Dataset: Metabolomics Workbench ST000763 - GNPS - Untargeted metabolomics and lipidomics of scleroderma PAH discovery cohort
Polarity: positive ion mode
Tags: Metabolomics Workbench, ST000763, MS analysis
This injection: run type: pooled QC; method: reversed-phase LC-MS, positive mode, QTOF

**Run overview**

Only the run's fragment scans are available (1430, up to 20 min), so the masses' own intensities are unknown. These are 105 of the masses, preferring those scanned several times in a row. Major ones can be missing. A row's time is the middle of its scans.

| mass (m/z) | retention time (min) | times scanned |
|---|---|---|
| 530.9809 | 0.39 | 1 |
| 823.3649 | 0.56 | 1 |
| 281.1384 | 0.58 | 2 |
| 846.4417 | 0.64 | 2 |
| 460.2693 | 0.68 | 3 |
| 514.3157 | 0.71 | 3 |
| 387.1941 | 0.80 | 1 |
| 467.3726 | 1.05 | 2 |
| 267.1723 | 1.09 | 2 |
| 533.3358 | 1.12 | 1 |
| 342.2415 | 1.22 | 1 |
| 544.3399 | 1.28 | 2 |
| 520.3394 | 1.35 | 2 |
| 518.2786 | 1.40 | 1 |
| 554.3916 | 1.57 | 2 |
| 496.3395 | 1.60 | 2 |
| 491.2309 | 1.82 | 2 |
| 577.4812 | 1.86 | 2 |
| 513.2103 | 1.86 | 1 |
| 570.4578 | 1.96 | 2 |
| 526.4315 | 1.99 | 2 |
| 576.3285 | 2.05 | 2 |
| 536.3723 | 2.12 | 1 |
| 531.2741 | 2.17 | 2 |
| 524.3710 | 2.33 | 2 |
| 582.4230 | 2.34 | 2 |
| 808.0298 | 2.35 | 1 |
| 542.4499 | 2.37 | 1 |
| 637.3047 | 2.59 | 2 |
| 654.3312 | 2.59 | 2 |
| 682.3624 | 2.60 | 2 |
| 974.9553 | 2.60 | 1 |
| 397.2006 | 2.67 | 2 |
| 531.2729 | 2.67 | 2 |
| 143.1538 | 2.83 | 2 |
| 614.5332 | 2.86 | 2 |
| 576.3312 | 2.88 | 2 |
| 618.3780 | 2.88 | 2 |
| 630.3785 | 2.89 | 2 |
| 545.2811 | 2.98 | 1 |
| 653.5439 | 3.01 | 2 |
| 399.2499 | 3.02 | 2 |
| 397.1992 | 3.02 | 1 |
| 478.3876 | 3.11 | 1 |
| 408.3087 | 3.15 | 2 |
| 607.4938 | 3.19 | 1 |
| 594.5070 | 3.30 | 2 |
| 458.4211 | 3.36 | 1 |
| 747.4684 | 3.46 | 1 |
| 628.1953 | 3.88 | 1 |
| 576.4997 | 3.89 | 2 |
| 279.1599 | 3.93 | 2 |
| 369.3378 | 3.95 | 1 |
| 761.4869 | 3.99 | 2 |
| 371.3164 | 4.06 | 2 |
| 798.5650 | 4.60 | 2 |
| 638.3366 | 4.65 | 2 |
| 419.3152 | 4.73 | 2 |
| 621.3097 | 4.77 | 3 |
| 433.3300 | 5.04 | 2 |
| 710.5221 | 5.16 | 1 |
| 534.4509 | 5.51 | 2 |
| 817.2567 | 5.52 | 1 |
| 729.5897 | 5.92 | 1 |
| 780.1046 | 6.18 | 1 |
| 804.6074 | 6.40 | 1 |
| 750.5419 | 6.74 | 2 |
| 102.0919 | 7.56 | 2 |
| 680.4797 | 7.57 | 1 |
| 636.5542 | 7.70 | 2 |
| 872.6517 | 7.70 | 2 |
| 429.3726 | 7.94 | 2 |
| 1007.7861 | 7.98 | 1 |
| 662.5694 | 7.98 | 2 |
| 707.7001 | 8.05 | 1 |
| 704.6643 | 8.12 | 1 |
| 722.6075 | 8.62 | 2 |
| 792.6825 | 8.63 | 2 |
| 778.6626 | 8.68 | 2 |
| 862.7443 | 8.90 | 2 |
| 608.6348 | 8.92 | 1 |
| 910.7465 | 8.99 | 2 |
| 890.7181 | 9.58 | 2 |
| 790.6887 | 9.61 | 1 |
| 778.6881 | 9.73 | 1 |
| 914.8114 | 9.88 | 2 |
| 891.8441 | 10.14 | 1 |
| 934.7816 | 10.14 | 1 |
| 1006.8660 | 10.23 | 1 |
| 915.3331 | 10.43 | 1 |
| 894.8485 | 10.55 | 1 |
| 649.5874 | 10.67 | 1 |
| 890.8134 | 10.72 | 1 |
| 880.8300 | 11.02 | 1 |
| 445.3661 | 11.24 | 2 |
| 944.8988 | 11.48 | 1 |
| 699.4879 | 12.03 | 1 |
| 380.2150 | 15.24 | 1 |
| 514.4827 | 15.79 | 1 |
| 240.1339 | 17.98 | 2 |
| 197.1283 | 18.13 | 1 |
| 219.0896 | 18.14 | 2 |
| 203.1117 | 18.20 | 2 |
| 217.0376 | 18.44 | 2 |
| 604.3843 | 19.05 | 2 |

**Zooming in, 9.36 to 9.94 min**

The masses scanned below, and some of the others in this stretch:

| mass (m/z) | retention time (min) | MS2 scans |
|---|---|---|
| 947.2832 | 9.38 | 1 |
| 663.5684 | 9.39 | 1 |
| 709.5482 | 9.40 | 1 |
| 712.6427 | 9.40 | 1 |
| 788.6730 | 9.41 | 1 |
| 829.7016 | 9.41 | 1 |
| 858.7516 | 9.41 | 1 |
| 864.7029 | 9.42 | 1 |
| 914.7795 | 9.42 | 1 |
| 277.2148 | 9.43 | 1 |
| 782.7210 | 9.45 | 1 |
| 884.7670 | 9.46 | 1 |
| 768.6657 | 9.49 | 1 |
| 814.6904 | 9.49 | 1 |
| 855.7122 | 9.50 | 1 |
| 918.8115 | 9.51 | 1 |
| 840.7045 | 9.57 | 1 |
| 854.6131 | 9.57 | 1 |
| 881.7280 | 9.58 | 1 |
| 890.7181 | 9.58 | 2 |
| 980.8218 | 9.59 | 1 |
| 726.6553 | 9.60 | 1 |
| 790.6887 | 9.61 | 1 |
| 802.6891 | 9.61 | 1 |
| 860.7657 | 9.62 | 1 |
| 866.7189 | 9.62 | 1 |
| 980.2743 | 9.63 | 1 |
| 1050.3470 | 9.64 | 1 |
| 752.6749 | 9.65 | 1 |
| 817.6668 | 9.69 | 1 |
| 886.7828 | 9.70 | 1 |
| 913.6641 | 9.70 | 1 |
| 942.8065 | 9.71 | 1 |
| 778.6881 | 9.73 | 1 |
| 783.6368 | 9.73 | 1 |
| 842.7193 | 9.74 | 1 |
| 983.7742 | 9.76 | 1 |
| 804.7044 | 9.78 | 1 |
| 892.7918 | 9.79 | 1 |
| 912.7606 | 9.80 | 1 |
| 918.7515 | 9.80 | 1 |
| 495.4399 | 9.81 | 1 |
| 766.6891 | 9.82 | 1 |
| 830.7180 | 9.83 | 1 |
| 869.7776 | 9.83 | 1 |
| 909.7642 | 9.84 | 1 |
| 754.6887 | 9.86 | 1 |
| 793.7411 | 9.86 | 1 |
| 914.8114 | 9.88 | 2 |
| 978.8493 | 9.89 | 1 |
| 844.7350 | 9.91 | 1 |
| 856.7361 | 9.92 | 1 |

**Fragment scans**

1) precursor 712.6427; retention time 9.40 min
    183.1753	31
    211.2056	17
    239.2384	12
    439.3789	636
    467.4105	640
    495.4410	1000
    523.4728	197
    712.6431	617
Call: Lipid: TG 40:0 (C43H82O6, [M+NH4]+).
Fragment ions:
  439.3789: C27H51O4+
  467.4105: C29H55O4+
  495.4410: C31H59O4+
  523.4728: C33H63O4+
  712.6431: C43H86NO6+ (precursor)

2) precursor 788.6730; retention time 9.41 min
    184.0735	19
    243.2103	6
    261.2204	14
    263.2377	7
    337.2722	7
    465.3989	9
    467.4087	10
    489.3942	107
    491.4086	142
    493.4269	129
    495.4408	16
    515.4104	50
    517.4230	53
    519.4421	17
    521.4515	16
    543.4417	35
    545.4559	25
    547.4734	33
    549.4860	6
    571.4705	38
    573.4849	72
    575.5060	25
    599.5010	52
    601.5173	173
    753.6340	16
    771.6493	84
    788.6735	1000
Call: Lipid: TG 46:4 (C49H86O6, [M+NH4]+).
Fragment ions:
  261.2204: C18H29O+
  263.2377: C18H31O+
  467.4087: C29H55O4+
  489.3942: C31H53O4+
  491.4086: C31H55O4+
  493.4269: C31H57O4+
  495.4408: C31H59O4+
  515.4104: C33H55O4+
  519.4421: C33H59O4+
  543.4417: C35H59O4+
  545.4559: C35H61O4+
  547.4734: C35H63O4+
  571.4705: C37H63O4+
  575.5060: C37H67O4+
  601.5173: C39H69O4+
  771.6493: C49H87O6+ (loss of NH3)
  788.6735: C49H90NO6+ (precursor)

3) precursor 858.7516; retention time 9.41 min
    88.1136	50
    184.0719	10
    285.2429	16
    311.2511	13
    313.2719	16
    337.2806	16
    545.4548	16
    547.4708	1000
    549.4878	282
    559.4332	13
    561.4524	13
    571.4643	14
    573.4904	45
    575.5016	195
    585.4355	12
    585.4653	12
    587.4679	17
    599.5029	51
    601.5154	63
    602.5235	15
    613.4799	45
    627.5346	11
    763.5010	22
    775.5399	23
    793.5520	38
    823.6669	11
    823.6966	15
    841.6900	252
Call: Lipid: TG 51:4 (C54H96O6, [M+NH4]+).
Fragment ions:
  547.4708: C35H63O4+
  549.4878: C35H65O4+
  573.4904: C37H65O4+
  575.5016: C37H67O4+
  599.5029: C39H67O4+

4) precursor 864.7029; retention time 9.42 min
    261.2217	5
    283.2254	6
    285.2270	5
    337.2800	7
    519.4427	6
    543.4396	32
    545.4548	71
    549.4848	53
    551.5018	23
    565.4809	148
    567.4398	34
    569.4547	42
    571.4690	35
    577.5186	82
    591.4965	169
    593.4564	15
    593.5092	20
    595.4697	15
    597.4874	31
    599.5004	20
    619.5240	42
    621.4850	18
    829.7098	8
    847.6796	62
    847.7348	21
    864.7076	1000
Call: Lipid: TG 52:8 (C55H90O6, [M+NH4]+). Sum composition; the individual chains are not resolved.
Fragment ions:
  543.4396: C35H59O4+
  545.4548: C35H61O4+
  551.5018: C35H67O4+
  565.4809: C35H65O5+
  567.4398: C37H59O4+
  569.4547: C37H61O4+
  577.5186: C37H69O4+
  591.4965: C37H67O5+
  593.4564: C39H61O4+
  597.4874: C39H65O4+
  847.6796: C55H91O6+ (loss of NH3)
  864.7076: C55H94NO6+ (precursor)

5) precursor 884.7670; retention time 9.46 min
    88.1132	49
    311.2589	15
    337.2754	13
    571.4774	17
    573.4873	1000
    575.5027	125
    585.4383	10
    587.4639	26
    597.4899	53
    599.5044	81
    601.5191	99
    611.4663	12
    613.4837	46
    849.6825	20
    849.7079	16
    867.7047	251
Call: Lipid: TG 53:5 (C56H98O6, [M+NH4]+).
Fragment ions:
  88.1132: C5H14N+
  573.4873: C37H65O4+
  575.5027: C37H67O4+
  597.4899: C39H65O4+
  599.5044: C39H67O4+
  601.5191: C39H69O4+
  613.4837: C39H65O5+

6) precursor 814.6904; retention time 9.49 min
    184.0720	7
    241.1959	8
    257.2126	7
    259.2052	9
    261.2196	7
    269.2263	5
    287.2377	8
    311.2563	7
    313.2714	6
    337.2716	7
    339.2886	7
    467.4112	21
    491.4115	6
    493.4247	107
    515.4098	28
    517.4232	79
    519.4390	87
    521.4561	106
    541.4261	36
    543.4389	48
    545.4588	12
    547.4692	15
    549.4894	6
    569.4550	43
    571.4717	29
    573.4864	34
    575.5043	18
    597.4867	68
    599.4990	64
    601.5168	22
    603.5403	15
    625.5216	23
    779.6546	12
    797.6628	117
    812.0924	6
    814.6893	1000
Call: Lipid: TG 48:5 (C51H88O6, [M+NH4]+). Only the total of carbons and double bonds is known.
Fragment ions:
  241.1959: C18H25+
  257.2126: C15H29O3+
  259.2052: C18H27O+
  269.2263: C20H29+
  287.2377: C20H31O+
  339.2886: C21H39O3+
  467.4112: C29H55O4+
  491.4115: C31H55O4+
  493.4247: C31H57O4+
  515.4098: C33H55O4+
  519.4390: C33H59O4+
  521.4561: C33H61O4+
  541.4261: C35H57O4+
  543.4389: C35H59O4+
  545.4588: C35H61O4+
  549.4894: C35H65O4+
  569.4550: C37H61O4+
  571.4717: C37H63O4+
  573.4864: C37H65O4+
  575.5043: C37H67O4+
  597.4867: C39H65O4+
  601.5168: C39H69O4+
  603.5403: C39H71O4+
  625.5216: C41H69O4+
  779.6546: C51H87O5+ (loss of H2O + NH3)
  797.6628: C51H89O6+ (loss of NH3)
  814.6893: C51H92NO6+ (precursor)

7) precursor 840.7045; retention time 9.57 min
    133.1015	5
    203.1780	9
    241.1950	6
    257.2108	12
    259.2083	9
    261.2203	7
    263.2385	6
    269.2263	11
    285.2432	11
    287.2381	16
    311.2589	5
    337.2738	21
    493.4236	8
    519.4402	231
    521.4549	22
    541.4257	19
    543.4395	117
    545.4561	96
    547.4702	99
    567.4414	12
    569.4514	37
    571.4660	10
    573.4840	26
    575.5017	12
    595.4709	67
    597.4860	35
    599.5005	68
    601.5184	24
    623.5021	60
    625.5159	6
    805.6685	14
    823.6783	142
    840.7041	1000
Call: [M+NH4]+ of TG 50:6, C53H90O6 (rule-based lipid annotation). Sum composition; the individual chains are not resolved.
Fragment ions:
  257.2108: C15H29O3+
  269.2263: C20H29+
  285.2432: C17H33O3+
  287.2381: C20H31O+
  337.2738: C21H37O3+
  519.4402: C33H59O4+
  521.4549: C33H61O4+
  541.4257: C35H57O4+
  543.4395: C35H59O4+
  545.4561: C35H61O4+
  547.4702: C35H63O4+
  567.4414: C37H59O4+
  575.5017: C37H67O4+
  595.4709: C39H63O4+
  597.4860: C39H65O4+
  601.5184: C39H69O4+
  623.5021: C41H67O4+
  805.6685: C53H89O5+ (loss of H2O + NH3)
  823.6783: C53H91O6+ (loss of NH3)
  840.7041: C53H94NO6+ (precursor)

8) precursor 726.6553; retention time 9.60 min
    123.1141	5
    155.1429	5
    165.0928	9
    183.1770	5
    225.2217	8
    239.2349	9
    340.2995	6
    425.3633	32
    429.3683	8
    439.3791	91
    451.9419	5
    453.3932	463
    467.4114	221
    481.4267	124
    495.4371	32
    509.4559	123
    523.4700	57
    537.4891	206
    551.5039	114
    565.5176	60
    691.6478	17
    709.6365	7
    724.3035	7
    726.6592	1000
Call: Level 3: TG 41:0 | C44H84O6 | [M+NH4]+. Sum composition; the individual chains are not resolved.
Fragment ions:
  425.3633: C26H49O4+
  439.3791: C27H51O4+
  453.3932: C28H53O4+
  467.4114: C29H55O4+
  481.4267: C30H57O4+
  509.4559: C32H61O4+
  537.4891: C34H65O4+
  551.5039: C35H67O4+
  565.5176: C36H69O4+
  726.6592: C44H88NO6+ (precursor)

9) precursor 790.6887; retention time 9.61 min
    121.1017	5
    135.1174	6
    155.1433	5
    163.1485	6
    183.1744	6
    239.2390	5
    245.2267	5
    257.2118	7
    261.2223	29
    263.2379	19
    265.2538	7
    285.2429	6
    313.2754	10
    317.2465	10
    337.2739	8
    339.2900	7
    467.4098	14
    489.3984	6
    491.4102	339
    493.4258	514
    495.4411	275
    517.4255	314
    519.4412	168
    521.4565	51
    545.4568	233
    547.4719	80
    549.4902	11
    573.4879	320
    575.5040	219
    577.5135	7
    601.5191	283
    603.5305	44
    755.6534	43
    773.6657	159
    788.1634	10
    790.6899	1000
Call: Lipid: TG 46:3 (C49H88O6, [M+NH4]+).
Fragment ions:
  261.2223: C18H29O+
  491.4102: C31H55O4+
  493.4258: C31H57O4+
  495.4411: C31H59O4+
  517.4255: C33H57O4+
  519.4412: C33H59O4+
  521.4565: C33H61O4+
  545.4568: C35H61O4+
  547.4719: C35H63O4+
  573.4879: C37H65O4+
  575.5040: C37H67O4+
  601.5191: C39H69O4+
  755.6534: C49H87O5+ (loss of H2O + NH3)
  773.6657: C49H89O6+ (loss of NH3)
  790.6899: C49H92NO6+ (precursor)

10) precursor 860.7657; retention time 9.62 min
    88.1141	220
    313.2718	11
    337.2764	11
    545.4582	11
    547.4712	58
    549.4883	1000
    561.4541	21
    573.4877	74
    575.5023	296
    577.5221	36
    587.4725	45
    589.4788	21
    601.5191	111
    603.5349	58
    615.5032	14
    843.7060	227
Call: The ion is C54H102NO6+. Estimated probability 0.95.
Fragment ions:
  547.4712: C35H63O4+
  549.4883: C35H65O4+
  573.4877: C37H65O4+
  575.5023: C37H67O4+
  601.5191: C39H69O4+
  603.5349: C39H71O4+

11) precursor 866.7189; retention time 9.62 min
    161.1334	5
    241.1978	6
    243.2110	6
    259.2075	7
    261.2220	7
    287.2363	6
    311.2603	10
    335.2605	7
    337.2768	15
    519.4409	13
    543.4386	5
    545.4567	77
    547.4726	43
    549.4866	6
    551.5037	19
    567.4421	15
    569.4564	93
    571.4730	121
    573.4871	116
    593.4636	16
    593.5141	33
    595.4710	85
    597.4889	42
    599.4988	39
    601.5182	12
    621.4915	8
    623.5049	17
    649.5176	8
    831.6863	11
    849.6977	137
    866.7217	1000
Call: Lipid: TG 52:7 (C55H92O6, [M+NH4]+). Only the total of carbons and double bonds is known.
Fragment ions:
  243.2110: C18H27+
  259.2075: C18H27O+
  261.2220: C18H29O+
  287.2363: C20H31O+
  311.2603: C19H35O3+
  335.2605: C21H35O3+
  519.4409: C33H59O4+
  545.4567: C35H61O4+
  547.4726: C35H63O4+
  549.4866: C35H65O4+
  551.5037: C35H67O4+
  567.4421: C37H59O4+
  569.4564: C37H61O4+
  571.4730: C37H63O4+
  573.4871: C37H65O4+
  593.4636: C35H63NO6+•
  593.5141: C37H69O5+
  595.4710: C39H63O4+
  597.4889: C39H65O4+
  601.5182: C39H69O4+
  621.4915: C41H65O4+
  623.5049: C41H67O4+
  649.5176: C43H69O4+
  831.6863: C55H91O5+ (loss of H2O + NH3)
  849.6977: C55H93O6+ (loss of NH3)
  866.7217: C55H96NO6+ (precursor)

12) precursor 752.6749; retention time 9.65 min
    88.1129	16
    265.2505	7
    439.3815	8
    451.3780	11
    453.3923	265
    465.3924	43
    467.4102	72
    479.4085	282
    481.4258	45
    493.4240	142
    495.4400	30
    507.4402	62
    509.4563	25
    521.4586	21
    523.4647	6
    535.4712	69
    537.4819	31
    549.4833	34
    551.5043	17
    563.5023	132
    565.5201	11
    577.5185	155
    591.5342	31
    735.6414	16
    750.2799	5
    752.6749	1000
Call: Level 3: TG 43:1 | C46H86O6 | [M+NH4]+. Only the total of carbons and double bonds is known.
Fragment ions:
  88.1129: C5H14N+
  453.3923: C28H53O4+
  465.3924: C29H53O4+
  467.4102: C29H55O4+
  479.4085: C30H55O4+
  481.4258: C30H57O4+
  493.4240: C31H57O4+
  495.4400: C31H59O4+
  507.4402: C32H59O4+
  509.4563: C32H61O4+
  521.4586: C33H61O4+
  535.4712: C34H63O4+
  551.5043: C35H67O4+
  563.5023: C36H67O4+
  577.5185: C37H69O4+
  591.5342: C38H71O4+
  752.6749: C46H90NO6+ (precursor)

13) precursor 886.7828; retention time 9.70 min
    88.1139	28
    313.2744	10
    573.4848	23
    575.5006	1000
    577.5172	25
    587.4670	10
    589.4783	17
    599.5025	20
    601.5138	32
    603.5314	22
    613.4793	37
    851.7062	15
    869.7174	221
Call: [M+NH4]+ of TG 53:4, C56H100O6 (rule-based lipid annotation).

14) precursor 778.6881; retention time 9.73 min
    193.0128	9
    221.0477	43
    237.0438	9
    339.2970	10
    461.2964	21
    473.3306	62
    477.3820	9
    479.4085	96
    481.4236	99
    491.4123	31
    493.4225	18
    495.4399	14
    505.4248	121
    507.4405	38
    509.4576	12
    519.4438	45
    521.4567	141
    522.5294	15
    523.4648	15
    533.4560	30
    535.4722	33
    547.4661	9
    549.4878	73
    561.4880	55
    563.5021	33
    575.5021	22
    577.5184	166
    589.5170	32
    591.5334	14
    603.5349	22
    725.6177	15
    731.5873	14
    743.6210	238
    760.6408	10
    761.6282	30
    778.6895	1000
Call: triacylglycerol; TG 45:2; C48H88O6; [M+NH4]+.
Fragment ions:
  479.4085: C30H55O4+
  481.4236: C30H57O4+
  491.4123: C31H55O4+
  495.4399: C31H59O4+
  505.4248: C32H57O4+
  507.4405: C32H59O4+
  509.4576: C32H61O4+
  519.4438: C33H59O4+
  521.4567: C33H61O4+
  522.5294: C34H68NO2+
  533.4560: C34H61O4+
  535.4722: C34H63O4+
  549.4878: C35H65O4+
  561.4880: C36H65O4+
  563.5021: C36H67O4+
  575.5021: C37H67O4+
  577.5184: C37H69O4+
  589.5170: C38H69O4+
  591.5334: C38H71O4+
  603.5349: C39H71O4+
  778.6895: C48H92NO6+ (precursor)

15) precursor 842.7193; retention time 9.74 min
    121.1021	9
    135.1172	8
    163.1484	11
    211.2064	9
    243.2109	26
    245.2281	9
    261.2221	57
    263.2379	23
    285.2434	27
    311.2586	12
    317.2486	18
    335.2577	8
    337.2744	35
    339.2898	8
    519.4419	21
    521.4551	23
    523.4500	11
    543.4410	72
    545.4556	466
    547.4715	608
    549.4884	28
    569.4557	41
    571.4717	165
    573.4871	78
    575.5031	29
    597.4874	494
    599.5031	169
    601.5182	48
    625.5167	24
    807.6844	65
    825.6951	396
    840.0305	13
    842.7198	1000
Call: Level 3: TG 50:5 | C53H92O6 | [M+NH4]+.
Fragment ions:
  243.2109: C18H27+
  261.2221: C18H29O+
  285.2434: C17H33O3+
  337.2744: C21H37O3+
  543.4410: C35H59O4+
  545.4556: C35H61O4+
  547.4715: C35H63O4+
  549.4884: C35H65O4+
  569.4557: C37H61O4+
  571.4717: C37H63O4+
  573.4871: C37H65O4+
  575.5031: C37H67O4+
  597.4874: C39H65O4+
  599.5031: C39H67O4+
  601.5182: C39H69O4+
  807.6844: C53H91O5+ (loss of H2O + NH3)
  825.6951: C53H93O6+ (loss of NH3)
  842.7198: C53H96NO6+ (precursor)

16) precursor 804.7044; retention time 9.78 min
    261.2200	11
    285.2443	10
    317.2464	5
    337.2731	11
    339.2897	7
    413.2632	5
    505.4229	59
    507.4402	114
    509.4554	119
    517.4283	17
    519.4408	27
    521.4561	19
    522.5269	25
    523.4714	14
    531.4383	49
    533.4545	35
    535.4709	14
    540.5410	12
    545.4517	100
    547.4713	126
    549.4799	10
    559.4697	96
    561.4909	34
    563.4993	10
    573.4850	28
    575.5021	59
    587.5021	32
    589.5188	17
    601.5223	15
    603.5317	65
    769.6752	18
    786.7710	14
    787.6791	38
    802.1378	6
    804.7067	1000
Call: The ion is C50H94NO6+. Estimated probability 0.98. Class: Glycerolipids.
Fragment ions:
  285.2443: C17H33O3+
  337.2731: C21H37O3+
  339.2897: C21H39O3+
  507.4402: C32H59O4+
  509.4554: C32H61O4+
  517.4283: C33H57O4+
  519.4408: C33H59O4+
  521.4561: C33H61O4+
  522.5269: C34H68NO2+
  523.4714: C33H63O4+
  535.4709: C34H63O4+
  547.4713: C35H63O4+
  561.4909: C36H65O4+
  575.5021: C37H67O4+
  587.5021: C38H67O4+
  589.5188: C38H69O4+
  601.5223: C39H69O4+
  769.6752: C50H89O5+ (loss of H2O + NH3)
  787.6791: C50H91O6+ (loss of NH3)
  804.7067: C50H94NO6+ (precursor)

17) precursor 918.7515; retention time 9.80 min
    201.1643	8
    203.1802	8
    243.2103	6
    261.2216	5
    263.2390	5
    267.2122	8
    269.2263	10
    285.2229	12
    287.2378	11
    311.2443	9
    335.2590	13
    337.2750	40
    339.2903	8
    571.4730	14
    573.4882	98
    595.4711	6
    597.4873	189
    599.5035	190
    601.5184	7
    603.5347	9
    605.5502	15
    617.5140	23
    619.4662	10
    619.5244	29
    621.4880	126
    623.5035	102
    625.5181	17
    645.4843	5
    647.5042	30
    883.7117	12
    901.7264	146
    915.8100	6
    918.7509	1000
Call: Lipid: TG 56:9 (C59H96O6, [M+NH4]+).
Fragment ions:
  201.1643: C15H21+
  203.1802: C15H23+
  267.2122: C20H27+
  269.2263: C20H29+
  285.2229: C20H29O+
  287.2378: C20H31O+
  335.2590: C21H35O3+
  337.2750: C21H37O3+
  339.2903: C21H39O3+
  571.4730: C37H63O4+
  573.4882: C37H65O4+
  597.4873: C39H65O4+
  599.5035: C39H67O4+
  603.5347: C39H71O4+
  605.5502: C39H73O4+
  617.5140: C39H69O5+
  621.4880: C41H65O4+
  623.5035: C41H67O4+
  625.5181: C41H69O4+
  647.5042: C43H67O4+
  901.7264: C59H97O6+ (loss of NH3)
  918.7509: C59H100NO6+ (precursor)

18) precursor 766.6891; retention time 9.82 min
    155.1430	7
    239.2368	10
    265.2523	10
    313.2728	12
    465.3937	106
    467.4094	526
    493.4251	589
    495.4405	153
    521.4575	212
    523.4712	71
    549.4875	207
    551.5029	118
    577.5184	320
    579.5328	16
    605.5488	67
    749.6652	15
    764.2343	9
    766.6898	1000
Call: triacylglycerol; TG 44:1; C47H88O6; [M+NH4]+.
Fragment ions:
  465.3937: C29H53O4+
  467.4094: C29H55O4+
  493.4251: C31H57O4+
  495.4405: C31H59O4+
  521.4575: C33H61O4+
  523.4712: C33H63O4+
  549.4875: C35H65O4+
  551.5029: C35H67O4+
  577.5184: C37H69O4+
  605.5488: C39H73O4+
  766.6898: C47H92NO6+ (precursor)

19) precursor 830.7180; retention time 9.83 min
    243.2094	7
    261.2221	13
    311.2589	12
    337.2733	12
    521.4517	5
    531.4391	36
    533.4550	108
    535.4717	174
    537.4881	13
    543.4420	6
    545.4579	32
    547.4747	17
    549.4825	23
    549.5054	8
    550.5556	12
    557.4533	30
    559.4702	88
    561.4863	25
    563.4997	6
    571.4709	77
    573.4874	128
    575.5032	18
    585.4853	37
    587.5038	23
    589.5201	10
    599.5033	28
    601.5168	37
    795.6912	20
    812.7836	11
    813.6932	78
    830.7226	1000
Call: Lipid: TG 49:4 (C52H92O6, [M+NH4]+).
Fragment ions:
  261.2221: C18H29O+
  311.2589: C19H35O3+
  337.2733: C21H37O3+
  531.4391: C34H59O4+
  533.4550: C34H61O4+
  535.4717: C34H63O4+
  537.4881: C34H65O4+
  545.4579: C35H61O4+
  547.4747: C35H63O4+
  550.5556: C36H72NO2+
  559.4702: C36H63O4+
  561.4863: C36H65O4+
  571.4709: C37H63O4+
  573.4874: C37H65O4+
  575.5032: C37H67O4+
  587.5038: C38H67O4+
  589.5201: C38H69O4+
  599.5033: C39H67O4+
  795.6912: C52H91O5+ (loss of H2O + NH3)
  830.7226: C52H96NO6+ (precursor)

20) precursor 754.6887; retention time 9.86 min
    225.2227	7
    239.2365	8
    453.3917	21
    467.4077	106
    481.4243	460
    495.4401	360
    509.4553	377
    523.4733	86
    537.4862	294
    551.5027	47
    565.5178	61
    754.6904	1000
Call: Level 3: TG 43:0 | C46H88O6 | [M+NH4]+.
Fragment ions:
  481.4243: C30H57O4+
  495.4401: C31H59O4+
  509.4553: C32H61O4+
  523.4733: C33H63O4+
  537.4862: C34H65O4+
  551.5027: C35H67O4+
  565.5178: C36H69O4+
  754.6904: C46H92NO6+ (precursor)

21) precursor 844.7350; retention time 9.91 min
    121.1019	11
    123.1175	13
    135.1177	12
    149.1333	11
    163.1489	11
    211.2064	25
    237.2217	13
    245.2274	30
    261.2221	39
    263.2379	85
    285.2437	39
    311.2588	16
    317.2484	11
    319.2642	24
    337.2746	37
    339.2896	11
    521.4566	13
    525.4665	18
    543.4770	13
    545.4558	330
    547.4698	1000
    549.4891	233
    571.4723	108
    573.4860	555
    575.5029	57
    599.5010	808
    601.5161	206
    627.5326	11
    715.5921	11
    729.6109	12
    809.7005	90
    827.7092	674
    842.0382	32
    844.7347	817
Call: [M+NH4]+ of TG 50:4, C53H94O6 (rule-based lipid annotation).
Fragment ions:
  263.2379: C18H31O+
  545.4558: C35H61O4+
  549.4891: C35H65O4+
  571.4723: C37H63O4+
  573.4860: C37H65O4+
  575.5029: C37H67O4+
  809.7005: C53H93O5+ (loss of H2O + NH3)
  844.7347: C53H98NO6+ (precursor)

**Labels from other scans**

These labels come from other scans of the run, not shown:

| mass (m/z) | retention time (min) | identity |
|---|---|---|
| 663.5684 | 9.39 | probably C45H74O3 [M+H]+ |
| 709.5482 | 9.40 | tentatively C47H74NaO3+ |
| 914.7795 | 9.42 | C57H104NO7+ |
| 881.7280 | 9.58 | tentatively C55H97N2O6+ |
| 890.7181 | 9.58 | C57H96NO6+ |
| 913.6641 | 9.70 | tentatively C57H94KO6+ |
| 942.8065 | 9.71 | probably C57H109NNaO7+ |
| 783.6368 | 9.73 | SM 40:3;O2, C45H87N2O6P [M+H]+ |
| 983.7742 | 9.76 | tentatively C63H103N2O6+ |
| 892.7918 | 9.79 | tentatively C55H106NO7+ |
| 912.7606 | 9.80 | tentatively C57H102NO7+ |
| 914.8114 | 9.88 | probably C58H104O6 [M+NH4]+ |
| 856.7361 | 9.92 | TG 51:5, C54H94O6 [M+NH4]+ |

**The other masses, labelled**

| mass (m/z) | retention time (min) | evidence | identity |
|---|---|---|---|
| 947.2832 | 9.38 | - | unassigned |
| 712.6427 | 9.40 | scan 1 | TG 40:0, C43H82O6 [M+NH4]+ |
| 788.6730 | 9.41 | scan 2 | TG 46:4, C49H86O6 [M+NH4]+ |
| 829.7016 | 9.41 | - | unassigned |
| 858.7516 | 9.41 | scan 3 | TG 51:4, C54H96O6 [M+NH4]+ |
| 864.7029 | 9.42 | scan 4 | TG 52:8, C55H90O6 [M+NH4]+ |
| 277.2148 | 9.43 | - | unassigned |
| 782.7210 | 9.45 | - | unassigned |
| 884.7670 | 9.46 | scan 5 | TG 53:5, C56H98O6 [M+NH4]+ |
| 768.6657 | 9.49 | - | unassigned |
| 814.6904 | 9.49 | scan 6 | TG 48:5, C51H88O6 [M+NH4]+ |
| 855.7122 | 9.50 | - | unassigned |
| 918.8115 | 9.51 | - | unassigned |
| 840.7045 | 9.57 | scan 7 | TG 50:6, C53H90O6 [M+NH4]+ |
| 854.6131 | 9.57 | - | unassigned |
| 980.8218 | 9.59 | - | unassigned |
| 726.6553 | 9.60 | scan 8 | TG 41:0, C44H84O6 [M+NH4]+ |
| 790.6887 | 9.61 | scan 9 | TG 46:3, C49H88O6 [M+NH4]+ |
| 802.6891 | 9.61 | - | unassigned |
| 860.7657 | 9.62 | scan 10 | C54H102NO6+ |
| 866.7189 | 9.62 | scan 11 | TG 52:7, C55H92O6 [M+NH4]+ |
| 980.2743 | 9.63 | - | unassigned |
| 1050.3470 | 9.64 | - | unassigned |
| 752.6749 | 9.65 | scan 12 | TG 43:1, C46H86O6 [M+NH4]+ |
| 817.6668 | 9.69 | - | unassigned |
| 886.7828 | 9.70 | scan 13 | TG 53:4, C56H100O6 [M+NH4]+ |
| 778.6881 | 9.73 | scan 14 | TG 45:2, C48H88O6 [M+NH4]+ |
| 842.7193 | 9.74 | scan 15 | TG 50:5, C53H92O6 [M+NH4]+ |
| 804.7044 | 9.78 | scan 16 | C50H94NO6+ |
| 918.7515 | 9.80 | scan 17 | TG 56:9, C59H96O6 [M+NH4]+ |
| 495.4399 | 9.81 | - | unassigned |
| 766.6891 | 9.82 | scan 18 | TG 44:1, C47H88O6 [M+NH4]+ |
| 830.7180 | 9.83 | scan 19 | TG 49:4, C52H92O6 [M+NH4]+ |
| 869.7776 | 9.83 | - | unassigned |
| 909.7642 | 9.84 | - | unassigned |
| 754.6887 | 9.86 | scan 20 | TG 43:0, C46H88O6 [M+NH4]+ |
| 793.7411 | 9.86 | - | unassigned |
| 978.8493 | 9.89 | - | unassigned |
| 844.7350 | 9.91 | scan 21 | TG 50:4, C53H94O6 [M+NH4]+ |